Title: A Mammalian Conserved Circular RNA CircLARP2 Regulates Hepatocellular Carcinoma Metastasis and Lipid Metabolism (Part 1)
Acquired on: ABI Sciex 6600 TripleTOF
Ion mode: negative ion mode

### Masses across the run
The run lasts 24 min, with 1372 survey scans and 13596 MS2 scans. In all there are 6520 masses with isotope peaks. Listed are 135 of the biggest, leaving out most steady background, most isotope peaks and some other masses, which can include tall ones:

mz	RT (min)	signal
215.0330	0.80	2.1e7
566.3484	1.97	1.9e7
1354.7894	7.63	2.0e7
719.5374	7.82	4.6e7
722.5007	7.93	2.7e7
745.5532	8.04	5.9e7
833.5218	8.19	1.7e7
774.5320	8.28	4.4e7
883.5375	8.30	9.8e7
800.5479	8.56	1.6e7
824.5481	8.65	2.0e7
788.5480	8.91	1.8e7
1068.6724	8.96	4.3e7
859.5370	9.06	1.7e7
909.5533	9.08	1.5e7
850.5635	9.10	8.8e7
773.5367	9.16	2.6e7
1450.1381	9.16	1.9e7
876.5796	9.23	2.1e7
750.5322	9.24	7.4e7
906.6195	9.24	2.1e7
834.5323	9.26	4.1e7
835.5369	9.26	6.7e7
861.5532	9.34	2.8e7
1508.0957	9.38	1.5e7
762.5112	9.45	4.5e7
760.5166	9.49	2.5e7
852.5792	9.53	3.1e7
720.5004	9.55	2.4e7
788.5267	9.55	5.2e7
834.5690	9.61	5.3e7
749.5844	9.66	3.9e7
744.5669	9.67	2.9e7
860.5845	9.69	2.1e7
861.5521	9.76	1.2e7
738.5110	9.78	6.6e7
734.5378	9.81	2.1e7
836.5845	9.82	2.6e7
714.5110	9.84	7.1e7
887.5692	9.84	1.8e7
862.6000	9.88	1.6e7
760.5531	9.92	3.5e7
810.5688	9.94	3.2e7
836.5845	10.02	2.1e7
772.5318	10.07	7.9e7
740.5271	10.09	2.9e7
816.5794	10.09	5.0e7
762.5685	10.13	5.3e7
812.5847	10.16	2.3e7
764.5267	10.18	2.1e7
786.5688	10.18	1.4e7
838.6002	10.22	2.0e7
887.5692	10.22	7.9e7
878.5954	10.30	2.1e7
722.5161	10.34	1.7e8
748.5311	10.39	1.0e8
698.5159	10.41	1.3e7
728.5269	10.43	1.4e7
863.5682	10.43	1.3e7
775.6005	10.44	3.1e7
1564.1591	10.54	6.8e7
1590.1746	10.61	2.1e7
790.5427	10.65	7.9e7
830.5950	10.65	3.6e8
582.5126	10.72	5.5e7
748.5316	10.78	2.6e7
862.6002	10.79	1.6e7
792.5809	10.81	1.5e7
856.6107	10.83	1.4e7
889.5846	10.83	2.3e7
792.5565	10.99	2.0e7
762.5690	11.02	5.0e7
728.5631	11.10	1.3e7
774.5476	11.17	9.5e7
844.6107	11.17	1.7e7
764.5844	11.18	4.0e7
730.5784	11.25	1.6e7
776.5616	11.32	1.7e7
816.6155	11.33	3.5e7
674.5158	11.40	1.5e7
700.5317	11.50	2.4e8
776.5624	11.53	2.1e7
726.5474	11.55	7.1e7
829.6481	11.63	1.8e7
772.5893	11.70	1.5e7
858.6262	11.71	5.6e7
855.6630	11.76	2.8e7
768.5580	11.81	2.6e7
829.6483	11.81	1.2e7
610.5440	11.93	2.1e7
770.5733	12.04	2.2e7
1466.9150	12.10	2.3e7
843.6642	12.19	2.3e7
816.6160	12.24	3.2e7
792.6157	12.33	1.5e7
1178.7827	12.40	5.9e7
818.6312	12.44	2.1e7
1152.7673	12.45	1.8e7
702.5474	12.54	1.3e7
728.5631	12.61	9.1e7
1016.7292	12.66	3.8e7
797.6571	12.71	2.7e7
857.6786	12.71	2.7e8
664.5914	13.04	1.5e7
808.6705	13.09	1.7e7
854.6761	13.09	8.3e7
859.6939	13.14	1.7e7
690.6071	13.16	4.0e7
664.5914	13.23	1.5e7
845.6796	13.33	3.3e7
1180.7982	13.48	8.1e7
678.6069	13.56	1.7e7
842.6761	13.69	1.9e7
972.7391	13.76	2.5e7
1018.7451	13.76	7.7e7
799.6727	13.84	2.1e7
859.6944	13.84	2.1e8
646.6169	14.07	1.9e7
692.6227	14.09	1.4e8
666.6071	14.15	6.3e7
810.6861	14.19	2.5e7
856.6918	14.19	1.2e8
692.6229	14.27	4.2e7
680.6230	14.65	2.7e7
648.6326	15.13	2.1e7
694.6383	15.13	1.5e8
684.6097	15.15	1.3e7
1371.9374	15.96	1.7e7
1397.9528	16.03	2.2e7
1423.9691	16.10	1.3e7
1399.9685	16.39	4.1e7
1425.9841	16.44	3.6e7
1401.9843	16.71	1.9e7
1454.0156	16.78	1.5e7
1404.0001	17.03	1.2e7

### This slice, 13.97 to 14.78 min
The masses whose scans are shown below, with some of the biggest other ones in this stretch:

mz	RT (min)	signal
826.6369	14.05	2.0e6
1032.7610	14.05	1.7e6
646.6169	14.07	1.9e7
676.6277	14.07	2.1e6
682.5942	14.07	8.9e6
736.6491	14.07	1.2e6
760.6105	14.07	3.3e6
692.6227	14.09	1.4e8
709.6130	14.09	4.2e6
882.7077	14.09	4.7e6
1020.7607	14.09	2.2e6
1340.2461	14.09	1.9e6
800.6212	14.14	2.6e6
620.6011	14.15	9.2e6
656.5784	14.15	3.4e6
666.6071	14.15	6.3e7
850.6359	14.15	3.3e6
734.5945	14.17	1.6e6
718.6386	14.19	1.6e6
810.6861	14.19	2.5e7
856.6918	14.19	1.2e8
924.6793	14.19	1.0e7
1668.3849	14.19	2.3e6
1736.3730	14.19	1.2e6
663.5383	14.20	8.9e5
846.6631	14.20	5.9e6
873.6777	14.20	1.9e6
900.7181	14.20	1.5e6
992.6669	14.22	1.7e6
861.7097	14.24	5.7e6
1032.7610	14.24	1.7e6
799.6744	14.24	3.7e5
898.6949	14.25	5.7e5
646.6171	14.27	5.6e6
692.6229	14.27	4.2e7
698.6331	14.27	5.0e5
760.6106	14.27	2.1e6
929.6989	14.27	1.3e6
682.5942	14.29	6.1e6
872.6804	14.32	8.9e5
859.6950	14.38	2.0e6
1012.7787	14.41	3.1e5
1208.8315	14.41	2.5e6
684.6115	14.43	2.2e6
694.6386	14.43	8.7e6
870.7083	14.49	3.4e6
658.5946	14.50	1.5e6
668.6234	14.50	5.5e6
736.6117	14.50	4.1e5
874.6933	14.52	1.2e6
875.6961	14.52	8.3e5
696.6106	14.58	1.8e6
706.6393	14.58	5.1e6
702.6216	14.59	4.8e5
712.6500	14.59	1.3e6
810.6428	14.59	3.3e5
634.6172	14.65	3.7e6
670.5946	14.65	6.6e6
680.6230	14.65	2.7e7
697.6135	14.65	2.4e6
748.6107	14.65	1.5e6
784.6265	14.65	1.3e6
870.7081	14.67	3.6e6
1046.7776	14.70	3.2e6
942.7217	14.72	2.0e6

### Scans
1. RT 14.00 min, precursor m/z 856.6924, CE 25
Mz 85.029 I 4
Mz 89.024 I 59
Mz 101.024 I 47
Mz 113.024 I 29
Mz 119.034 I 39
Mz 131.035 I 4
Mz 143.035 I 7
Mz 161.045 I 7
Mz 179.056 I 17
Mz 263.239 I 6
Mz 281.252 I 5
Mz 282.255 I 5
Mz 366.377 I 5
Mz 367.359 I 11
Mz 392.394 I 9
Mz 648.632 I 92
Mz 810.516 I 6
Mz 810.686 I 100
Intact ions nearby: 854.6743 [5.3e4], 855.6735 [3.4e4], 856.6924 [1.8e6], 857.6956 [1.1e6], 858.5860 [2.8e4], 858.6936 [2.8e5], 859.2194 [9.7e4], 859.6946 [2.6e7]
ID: Fragment formulas: 810.686 C48H92NO8-, 648.632 C42H82NO3-. Ion formula C49H94NO10-; adduct and structure open. Estimated probability 0.99.

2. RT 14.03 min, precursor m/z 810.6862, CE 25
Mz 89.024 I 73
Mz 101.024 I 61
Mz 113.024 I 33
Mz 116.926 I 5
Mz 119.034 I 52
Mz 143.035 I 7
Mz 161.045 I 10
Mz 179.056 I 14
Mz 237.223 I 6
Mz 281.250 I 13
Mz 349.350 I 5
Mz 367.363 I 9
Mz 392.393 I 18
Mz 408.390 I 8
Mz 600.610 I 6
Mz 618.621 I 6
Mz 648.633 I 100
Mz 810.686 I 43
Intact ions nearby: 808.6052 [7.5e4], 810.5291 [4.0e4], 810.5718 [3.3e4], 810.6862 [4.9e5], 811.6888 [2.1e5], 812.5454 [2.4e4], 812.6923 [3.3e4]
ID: Comes out with scan 1, and the two masses fit one molecule, C48H93NO8, as [M+HCOO]- there and [M-H]- here. Assigned ions: 648.633 C42H82NO3-, 281.250 C18H33O2-, 179.056 C6H11O6-, 161.045 C6H9O5-. Lipid HexCer 42:1;O2 (C48H93NO8, [M-H]-); chains and positions are not fixed.

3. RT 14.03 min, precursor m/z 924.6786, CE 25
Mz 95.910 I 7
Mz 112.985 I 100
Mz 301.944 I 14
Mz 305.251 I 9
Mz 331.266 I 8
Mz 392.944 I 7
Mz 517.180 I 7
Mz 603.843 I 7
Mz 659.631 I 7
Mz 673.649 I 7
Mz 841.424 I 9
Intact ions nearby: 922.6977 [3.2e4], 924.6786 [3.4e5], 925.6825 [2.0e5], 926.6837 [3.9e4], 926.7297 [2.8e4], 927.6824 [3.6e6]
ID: Elutes with scan 2, and together they fit one molecule, C48H93NO8, as [M-H]- there and [M+CF3COO]- here. Likely the lipid HexCer 42:1;O2 (C48H93NO8, [M+CF3COO]-). This ion alone may not settle the call. Estimated probability 0.87.

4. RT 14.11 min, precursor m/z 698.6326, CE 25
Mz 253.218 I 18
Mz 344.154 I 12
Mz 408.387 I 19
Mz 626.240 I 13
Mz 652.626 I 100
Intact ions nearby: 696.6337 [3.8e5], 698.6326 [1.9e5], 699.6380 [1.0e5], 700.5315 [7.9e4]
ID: Assigned ions: 652.626 C41H82NO4-, 253.218 C16H29O2-. Ion formula C42H84NO6-; adduct and structure open. Estimated probability 1.00. Likely class: Sphingolipids.

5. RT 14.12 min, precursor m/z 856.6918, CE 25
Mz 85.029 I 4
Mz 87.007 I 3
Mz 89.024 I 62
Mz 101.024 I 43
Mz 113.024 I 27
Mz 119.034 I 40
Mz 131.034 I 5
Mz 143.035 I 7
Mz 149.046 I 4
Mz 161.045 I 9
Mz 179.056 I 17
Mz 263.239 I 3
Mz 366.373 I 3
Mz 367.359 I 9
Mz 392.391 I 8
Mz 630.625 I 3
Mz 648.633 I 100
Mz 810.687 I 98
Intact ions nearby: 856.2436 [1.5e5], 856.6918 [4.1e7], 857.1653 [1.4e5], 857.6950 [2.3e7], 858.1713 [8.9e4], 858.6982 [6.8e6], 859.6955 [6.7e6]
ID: Elutes with scan 2, and together they fit one molecule, C48H93NO8, as [M-H]- there and [M+HCOO]- here. That would make the ion C49H94NO10-.

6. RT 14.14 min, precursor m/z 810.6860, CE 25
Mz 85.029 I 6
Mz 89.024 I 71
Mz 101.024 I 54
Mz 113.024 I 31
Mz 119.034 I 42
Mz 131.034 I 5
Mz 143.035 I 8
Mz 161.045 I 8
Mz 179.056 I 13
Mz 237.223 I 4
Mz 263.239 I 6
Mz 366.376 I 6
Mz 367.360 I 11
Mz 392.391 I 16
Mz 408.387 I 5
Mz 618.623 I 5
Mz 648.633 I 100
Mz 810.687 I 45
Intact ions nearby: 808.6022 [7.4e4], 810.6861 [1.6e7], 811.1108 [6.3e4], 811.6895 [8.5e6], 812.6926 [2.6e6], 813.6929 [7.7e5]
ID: Appears at about the same time as scan 1, and the two masses fit one molecule, C48H93NO8, as [M+HCOO]- there and [M-H]- here. Assigned ions: 648.633 C42H82NO3-, 392.391 C26H50NO-, 367.360 C24H47O2-, 179.056 C6H11O6-, 143.035 C6H7O4-, 119.034 C4H7O4-. Lipid HexCer 42:1;O2 (C48H93NO8, [M-H]-); chains and positions are not fixed. Estimated probability 0.94.

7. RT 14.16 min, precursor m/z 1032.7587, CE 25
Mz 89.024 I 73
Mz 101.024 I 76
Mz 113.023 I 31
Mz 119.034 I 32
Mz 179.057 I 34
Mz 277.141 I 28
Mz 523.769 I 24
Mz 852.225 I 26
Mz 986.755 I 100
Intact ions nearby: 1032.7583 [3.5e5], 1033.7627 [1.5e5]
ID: Ion formula probably C56H106NO15-. This ion alone may not settle the call.

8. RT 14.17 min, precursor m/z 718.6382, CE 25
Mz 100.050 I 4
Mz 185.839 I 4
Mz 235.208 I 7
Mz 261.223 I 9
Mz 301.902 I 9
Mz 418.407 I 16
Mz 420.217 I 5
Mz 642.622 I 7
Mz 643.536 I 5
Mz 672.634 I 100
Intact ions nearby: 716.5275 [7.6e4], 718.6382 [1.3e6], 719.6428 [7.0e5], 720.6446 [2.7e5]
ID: Fragment formulas: 672.634 C44H82NO3-, 418.407 C28H52NO-. Ion formula C45H84NO5-; adduct and structure open. Estimated probability 0.99.

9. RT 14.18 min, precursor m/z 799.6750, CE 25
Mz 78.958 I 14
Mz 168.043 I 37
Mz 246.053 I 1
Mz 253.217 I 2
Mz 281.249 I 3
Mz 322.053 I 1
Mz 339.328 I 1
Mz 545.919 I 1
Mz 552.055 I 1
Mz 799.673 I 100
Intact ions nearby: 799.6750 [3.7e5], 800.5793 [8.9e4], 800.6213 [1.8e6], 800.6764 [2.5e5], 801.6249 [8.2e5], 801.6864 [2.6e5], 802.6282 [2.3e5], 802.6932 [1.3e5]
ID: Peaks explained: 281.249 C18H33O2-, 253.217 C16H29O2-, 168.043 C4H11NO4P-. C46H92N2O6P-; most likely C46H93N2O6P as [M-H]-. No structure assigned. Estimated probability 0.72.

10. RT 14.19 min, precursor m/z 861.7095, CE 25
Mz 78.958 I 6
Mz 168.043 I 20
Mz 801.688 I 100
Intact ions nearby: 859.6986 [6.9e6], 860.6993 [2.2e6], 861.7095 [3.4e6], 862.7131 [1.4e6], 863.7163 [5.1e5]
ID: Fragment formulas: 801.688 C46H94N2O6P-, 168.043 C4H11NO4P-. Lipid SM 42:0;O2 (C47H97N2O6P, [M+HCOO]-); chains and positions are not fixed. Estimated probability 1.00.

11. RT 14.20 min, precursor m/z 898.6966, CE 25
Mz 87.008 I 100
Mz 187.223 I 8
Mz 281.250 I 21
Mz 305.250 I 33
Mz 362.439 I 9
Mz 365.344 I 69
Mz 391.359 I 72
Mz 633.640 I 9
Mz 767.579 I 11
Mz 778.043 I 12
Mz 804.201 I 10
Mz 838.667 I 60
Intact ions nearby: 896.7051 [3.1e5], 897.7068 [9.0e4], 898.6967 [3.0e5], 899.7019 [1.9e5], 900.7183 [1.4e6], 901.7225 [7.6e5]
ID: Ion formula probably C51H97NO9P-. Estimated probability 0.89. Likely class: Glycerophospholipids. This scan alone may not settle the call.

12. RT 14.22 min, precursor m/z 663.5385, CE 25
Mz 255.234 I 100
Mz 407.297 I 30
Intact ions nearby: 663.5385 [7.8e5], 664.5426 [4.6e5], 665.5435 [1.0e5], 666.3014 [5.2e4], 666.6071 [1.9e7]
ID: Assigned ions: 407.297 C28H39O2-, 255.234 C16H31O2-. Ion formula C44H71O4-; adduct and structure open. Estimated probability 0.97.

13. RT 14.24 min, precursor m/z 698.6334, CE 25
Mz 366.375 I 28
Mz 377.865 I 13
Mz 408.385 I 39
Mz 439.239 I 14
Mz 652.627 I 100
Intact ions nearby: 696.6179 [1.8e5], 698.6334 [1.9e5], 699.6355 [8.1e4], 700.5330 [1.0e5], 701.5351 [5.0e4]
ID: Assigned ions: 652.627 C41H82NO4-, 408.385 C26H50NO2-, 366.375 C24H48NO-. Ion formula C42H84NO6-; adduct and structure open. Estimated probability 0.95. Likely class: Sphingolipids.

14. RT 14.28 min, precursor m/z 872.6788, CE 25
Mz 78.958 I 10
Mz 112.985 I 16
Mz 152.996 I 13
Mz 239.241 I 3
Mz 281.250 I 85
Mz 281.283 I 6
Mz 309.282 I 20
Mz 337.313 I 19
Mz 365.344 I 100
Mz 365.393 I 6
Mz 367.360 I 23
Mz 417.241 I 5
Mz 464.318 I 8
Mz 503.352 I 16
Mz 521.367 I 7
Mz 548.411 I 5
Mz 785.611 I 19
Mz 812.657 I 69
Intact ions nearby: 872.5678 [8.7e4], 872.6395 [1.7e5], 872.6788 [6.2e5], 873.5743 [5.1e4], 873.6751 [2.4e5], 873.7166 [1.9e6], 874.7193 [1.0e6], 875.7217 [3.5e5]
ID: Assigned product ions: 812.657 C47H91NO7P-, 365.344 C24H45O2-, 281.250 C18H33O2-. C49H95NO9P-; most likely C48H94NO7P as [M+HCOO]-. No structure assigned. Estimated probability 0.94. Likely class: Glycerophospholipids.

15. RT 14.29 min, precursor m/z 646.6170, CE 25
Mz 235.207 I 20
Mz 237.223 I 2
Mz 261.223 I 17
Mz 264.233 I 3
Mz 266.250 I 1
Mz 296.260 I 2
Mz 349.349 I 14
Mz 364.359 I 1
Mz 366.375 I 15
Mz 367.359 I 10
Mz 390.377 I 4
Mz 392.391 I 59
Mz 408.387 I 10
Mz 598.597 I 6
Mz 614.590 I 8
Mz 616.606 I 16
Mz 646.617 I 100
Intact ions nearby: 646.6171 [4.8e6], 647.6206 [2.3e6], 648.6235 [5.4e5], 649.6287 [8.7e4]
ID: Assigned product ions: 616.606 C41H78NO2-, 392.391 C26H50NO-, 366.375 C24H48NO-, 349.349 C24H45O-, 261.223 C18H29O-, 235.207 C16H27O-. Ion formula C42H80NO3-; adduct and structure open. Estimated probability 1.00.

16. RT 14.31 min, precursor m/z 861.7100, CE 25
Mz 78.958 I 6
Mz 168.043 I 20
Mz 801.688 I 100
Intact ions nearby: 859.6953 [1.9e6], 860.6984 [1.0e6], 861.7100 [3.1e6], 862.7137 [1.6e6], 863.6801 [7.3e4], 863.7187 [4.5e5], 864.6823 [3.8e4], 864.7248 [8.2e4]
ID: Fragments: 801.688 C46H94N2O6P-, 168.043 C4H11NO4P-. Lipid SM 42:0;O2 (C47H97N2O6P, [M+HCOO]-); chains and positions are not fixed. Estimated probability 1.00.

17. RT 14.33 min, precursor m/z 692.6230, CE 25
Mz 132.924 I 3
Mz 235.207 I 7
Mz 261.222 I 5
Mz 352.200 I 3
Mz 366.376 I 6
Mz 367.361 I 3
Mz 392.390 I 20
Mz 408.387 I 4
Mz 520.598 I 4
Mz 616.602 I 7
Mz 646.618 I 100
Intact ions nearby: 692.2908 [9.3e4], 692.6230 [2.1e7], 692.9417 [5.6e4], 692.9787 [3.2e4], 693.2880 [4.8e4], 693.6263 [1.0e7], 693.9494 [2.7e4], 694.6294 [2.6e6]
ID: Comes out with scan 15, and together they fit one molecule, C42H81NO3, as [M-H]- there and [M+HCOO]- here. The ion is then C43H82NO5-.

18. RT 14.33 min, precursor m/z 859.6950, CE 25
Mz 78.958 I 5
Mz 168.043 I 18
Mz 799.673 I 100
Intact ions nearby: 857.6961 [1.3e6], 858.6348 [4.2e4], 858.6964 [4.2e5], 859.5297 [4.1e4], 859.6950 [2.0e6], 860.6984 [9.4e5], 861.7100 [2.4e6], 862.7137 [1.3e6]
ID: Assigned product ions: 799.673 C46H92N2O6P-, 168.043 C4H11NO4P-. Level 3: SM 42:1;O2 | C47H95N2O6P | [M+HCOO]-. Sum composition; the individual chains are not resolved.

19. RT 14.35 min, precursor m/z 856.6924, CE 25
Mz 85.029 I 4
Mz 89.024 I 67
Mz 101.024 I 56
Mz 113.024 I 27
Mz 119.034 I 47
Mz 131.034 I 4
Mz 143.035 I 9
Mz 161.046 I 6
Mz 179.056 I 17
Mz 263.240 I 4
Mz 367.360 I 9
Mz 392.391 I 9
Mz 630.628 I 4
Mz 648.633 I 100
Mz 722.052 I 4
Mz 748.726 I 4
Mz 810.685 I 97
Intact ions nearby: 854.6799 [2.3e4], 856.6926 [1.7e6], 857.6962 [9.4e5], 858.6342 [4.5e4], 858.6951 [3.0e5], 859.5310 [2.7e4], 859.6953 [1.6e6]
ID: This mass peaks at the same time as that of scan 2, and the two masses fit one molecule, C48H93NO8, as [M-H]- there and [M+HCOO]- here. The ion is then C49H94NO10-.

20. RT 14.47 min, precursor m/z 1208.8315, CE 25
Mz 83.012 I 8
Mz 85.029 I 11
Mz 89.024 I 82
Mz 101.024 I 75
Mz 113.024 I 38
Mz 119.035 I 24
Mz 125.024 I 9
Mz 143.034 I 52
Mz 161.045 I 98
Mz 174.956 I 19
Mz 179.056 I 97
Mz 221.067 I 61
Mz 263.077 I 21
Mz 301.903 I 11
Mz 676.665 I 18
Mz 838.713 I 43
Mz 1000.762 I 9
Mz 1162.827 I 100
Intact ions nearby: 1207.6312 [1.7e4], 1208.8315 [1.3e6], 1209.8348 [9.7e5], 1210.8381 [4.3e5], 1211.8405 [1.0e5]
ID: Fragment formulas: 221.067 C8H13O7-, 179.056 C6H11O6-, 161.045 C6H9O5-. Ion formula C63H118NO20-; adduct and structure open.

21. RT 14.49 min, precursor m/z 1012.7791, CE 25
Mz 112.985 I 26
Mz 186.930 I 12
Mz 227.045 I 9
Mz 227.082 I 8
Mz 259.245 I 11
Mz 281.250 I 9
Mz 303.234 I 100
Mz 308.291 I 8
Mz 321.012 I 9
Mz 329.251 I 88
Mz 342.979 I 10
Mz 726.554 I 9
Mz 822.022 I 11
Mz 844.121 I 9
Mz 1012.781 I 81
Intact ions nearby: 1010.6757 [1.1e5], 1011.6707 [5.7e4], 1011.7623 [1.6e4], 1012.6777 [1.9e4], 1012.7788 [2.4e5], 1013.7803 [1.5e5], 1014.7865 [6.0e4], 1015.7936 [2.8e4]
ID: Assigned ions: 303.234 C20H31O2-, 281.250 C18H33O2-, 259.245 C19H31-. C61H107NO8P-; most likely C61H108NO8P as [M-H]-. No structure assigned. Estimated probability 0.80. Likely class: Glycerophospholipids.
Possible structures for C61H108NO8P [M-H]- (probability):
- 0.17 CCCCC=CCCCCCCCCCCC=COCC(COP(=O)(O)OCCNC(=O)CCCCCCCCCCCCCCC)OC(=O)CCC=CCC=CCC=CCC=CCC=CCCCCC
- 0.12 CCCCCC=CCC=CCC=CCC=CCC=CCCC(=O)OC(COC=CCCCCCCCCCCCCCC)COP(=O)(O)OCCNC(=O)CCCCCCCC=CCCCCCCCC
- 0.71 not listed

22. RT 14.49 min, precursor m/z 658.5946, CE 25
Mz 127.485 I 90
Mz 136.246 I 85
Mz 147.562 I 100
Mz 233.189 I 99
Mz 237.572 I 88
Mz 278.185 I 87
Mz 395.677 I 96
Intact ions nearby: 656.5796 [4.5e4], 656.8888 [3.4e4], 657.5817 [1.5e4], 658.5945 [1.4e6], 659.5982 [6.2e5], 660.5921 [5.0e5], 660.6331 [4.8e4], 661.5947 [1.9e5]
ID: Ion formula probably C40H81ClNO3-. This ion alone may not settle the call. Much of the strong signal is not assigned to this ion.

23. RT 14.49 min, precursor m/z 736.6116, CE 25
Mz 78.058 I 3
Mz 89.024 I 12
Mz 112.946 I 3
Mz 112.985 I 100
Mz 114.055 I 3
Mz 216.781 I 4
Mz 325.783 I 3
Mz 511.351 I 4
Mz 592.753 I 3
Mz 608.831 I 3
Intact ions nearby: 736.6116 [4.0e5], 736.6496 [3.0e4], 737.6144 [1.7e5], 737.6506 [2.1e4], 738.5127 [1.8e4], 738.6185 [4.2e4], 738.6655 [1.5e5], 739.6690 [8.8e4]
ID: Appears at about the same time as scan 22, and the two masses fit one molecule, C40H81NO3, as [M+Cl]- there and [M+CF3COO]- here. So this ion is probably C42H81F3NO5-.

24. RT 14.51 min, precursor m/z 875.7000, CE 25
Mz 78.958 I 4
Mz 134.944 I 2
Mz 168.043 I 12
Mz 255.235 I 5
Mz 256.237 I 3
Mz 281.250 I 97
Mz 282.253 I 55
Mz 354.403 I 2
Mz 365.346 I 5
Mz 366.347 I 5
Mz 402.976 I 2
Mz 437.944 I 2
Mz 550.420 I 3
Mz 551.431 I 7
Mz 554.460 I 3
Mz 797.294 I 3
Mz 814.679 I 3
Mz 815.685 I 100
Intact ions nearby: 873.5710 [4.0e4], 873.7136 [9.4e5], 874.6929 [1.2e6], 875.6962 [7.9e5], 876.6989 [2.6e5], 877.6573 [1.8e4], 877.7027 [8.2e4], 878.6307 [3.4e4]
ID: Ion formula probably C49H97NO9P-. The selected precursor is its M+1 isotope peak.

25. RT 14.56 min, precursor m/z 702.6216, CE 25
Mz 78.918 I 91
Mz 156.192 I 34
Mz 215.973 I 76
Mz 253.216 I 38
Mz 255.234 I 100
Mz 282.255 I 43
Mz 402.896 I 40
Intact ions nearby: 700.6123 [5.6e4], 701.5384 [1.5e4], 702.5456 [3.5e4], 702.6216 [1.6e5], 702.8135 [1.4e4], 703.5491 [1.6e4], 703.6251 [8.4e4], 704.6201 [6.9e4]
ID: Ion formula probably C42H85ClNO4-. This ion alone may not settle the call. Much of the strong signal is not assigned to this ion.

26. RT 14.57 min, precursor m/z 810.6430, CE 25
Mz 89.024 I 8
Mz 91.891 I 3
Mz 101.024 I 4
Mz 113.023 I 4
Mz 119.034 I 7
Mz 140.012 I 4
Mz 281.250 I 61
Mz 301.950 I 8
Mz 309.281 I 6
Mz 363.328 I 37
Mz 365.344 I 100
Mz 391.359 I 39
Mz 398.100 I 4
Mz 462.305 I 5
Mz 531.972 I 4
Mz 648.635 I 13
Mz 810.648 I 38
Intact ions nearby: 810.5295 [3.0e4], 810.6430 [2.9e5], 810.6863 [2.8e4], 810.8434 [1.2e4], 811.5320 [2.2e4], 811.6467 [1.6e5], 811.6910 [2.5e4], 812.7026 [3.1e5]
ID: Fragment formulas: 365.344 C24H45O2-, 281.250 C18H33O2-. C47H89NO7P-; most likely C47H90NO7P as [M-H]-. No structure assigned. Estimated probability 0.83. Likely class: Glycerophospholipids.

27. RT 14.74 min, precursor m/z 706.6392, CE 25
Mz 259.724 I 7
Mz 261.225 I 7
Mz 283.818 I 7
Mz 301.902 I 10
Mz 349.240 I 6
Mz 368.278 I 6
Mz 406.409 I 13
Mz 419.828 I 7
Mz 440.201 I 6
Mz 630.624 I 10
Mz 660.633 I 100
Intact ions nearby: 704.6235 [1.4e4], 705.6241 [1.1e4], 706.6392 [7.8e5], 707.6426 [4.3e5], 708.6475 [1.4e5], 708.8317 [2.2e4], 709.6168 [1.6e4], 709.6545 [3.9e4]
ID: Fragment formulas: 660.633 C43H82NO3-, 349.240 C21H33O4-. Ion formula probably C44H84NO5-. Estimated probability 0.77.

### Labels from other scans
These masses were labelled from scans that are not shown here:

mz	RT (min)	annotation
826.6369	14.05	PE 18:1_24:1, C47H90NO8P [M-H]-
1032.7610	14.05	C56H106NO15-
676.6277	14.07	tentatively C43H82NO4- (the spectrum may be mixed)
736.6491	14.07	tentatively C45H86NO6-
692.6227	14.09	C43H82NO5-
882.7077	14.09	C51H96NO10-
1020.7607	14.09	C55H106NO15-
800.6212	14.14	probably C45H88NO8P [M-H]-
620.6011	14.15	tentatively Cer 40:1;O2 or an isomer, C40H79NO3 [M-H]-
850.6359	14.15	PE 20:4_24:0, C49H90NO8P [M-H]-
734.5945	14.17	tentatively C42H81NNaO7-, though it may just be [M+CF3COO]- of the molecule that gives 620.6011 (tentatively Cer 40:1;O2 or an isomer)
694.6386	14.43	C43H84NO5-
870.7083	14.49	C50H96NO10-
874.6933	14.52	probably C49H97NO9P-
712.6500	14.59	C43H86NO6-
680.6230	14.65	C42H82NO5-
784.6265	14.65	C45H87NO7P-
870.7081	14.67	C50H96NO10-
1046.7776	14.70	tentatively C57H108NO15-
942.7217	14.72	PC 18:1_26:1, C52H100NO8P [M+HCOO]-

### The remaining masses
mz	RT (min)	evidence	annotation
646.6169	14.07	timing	probably [M-H]- of the molecule that gives 692.6227 (C42H81NO3)
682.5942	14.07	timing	probably [M+Cl]- of the molecule that gives 692.6227 (C42H81NO3)
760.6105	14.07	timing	probably [M+HCOO+HCOONa]- of the molecule that gives 692.6227 (C42H81NO3)
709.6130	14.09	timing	probably [M+NO3]- of the molecule that gives 692.6227 (C42H81NO3)
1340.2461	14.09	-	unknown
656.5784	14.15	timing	probably [M+Cl]- of the molecule that gives 620.6011 (tentatively Cer 40:1;O2 or an isomer)
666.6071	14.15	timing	probably [M+HCOO]- of the molecule that gives 620.6011 (tentatively Cer 40:1;O2 or an isomer)
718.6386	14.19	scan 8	C45H84NO5-
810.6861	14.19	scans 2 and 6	likely HexCer 42:1;O2, C48H93NO8 [M-H]-
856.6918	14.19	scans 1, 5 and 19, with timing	probably [M+HCOO]- of the molecule that gives 810.6861 (likely HexCer 42:1;O2)
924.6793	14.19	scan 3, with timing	probably [M+CF3COO]- of the molecule that gives 810.6861 (likely HexCer 42:1;O2)
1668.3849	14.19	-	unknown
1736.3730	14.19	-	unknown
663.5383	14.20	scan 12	C44H71O4-
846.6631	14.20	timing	probably [M+Cl]- of the molecule that gives 810.6861 (likely HexCer 42:1;O2)
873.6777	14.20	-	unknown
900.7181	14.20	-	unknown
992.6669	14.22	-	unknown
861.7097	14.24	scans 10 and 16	SM 42:0;O2, C47H97N2O6P [M+HCOO]-
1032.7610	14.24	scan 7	tentatively C56H106NO15-
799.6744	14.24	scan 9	probably C46H93N2O6P [M-H]-
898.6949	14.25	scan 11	tentatively C51H97NO9P-
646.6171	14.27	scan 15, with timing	probably [M-H]- of the molecule that gives 692.6229 (C42H81NO3)
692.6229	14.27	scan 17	C43H82NO5-, which with 646.6171, 682.5942 and 760.6106 fits [M+HCOO]- of C42H81NO3
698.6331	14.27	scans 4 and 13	C42H84NO6-
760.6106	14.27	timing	probably [M+HCOO+HCOONa]- of the molecule that gives 692.6229 (C42H81NO3)
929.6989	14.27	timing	probably [M+HCOO+HCOONa]- of the molecule that gives 861.7097 (SM 42:0;O2)
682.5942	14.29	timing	probably [M+Cl]- of the molecule that gives 692.6229 (C42H81NO3)
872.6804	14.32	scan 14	probably C48H94NO7P [M+HCOO]-
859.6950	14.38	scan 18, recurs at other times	SM 42:1;O2, C47H95N2O6P [M+HCOO]- (perhaps background, or a peak's tail)
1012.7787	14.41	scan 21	probably C61H108NO8P [M-H]-
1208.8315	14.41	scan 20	probably C63H118NO20-
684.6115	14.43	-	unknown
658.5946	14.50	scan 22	tentatively C40H81ClNO3- (the spectrum may be mixed), which with 668.6234 and 736.6117 fits [M+Cl]- of C40H81NO3
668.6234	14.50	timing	probably [M+HCOO]- of the molecule that gives 658.5946 (tentatively C40H81NO3)
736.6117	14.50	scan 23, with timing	probably [M+CF3COO]- of the molecule that gives 658.5946 (tentatively C40H81NO3)
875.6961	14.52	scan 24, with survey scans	probably an isotope peak of 874.6933
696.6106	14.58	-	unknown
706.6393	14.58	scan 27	tentatively C44H84NO5-
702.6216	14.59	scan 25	tentatively C42H85ClNO4- (the spectrum may be mixed)
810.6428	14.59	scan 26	probably C47H90NO7P [M-H]-
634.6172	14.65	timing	probably [M-H]- of the molecule that gives 680.6230 (C41H81NO3)
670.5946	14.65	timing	probably [M+Cl]- of the molecule that gives 680.6230 (C41H81NO3)
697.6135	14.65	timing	probably [M+NO3]- of the molecule that gives 680.6230 (C41H81NO3)
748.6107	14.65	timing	probably [M+HCOO+HCOONa]- of the molecule that gives 680.6230 (C41H81NO3)

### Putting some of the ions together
- At 14.09 min, 5 masses probably come from one molecule, C42H81NO3: 692.6227 [M+HCOO]-, 646.6169 [M-H]-, 682.5942 [M+Cl]-, 709.6130 [M+NO3]- and 760.6105 [M+HCOO+HCOONa]-.
- At 14.15 min, 3 masses probably come from one molecule, tentatively Cer 40:1;O2 or an isomer (C40H79NO3): 620.6011 [M-H]-, 666.6071 [M+HCOO]- and 656.5784 [M+Cl]-.
- At 14.19 min, 4 masses probably come from one molecule, likely HexCer 42:1;O2 (C48H93NO8): 810.6861 [M-H]-, 856.6918 [M+HCOO]-, 846.6631 [M+Cl]- and 924.6793 [M+CF3COO]-.
- At 14.24 min, 2 masses probably come from one molecule, SM 42:0;O2 (C47H97N2O6P): 861.7097 [M+HCOO]- and 929.6989 [M+HCOO+HCOONa]-.
- At 14.27 min, 4 masses probably come from one molecule, C42H81NO3: 692.6229 [M+HCOO]-, 646.6171 [M-H]-, 682.5942 [M+Cl]- and 760.6106 [M+HCOO+HCOONa]-.
- At 14.50 min, 3 masses probably come from one molecule, C40H81NO3: 658.5946 [M+Cl]-, 668.6234 [M+HCOO]- and 736.6117 [M+CF3COO]-.
- At 14.65 min, 5 masses probably come from one molecule, C41H81NO3: 680.6230 [M+HCOO]-, 634.6172 [M-H]-, 670.5946 [M+Cl]-, 697.6135 [M+NO3]- and 748.6107 [M+HCOO+HCOONa]-.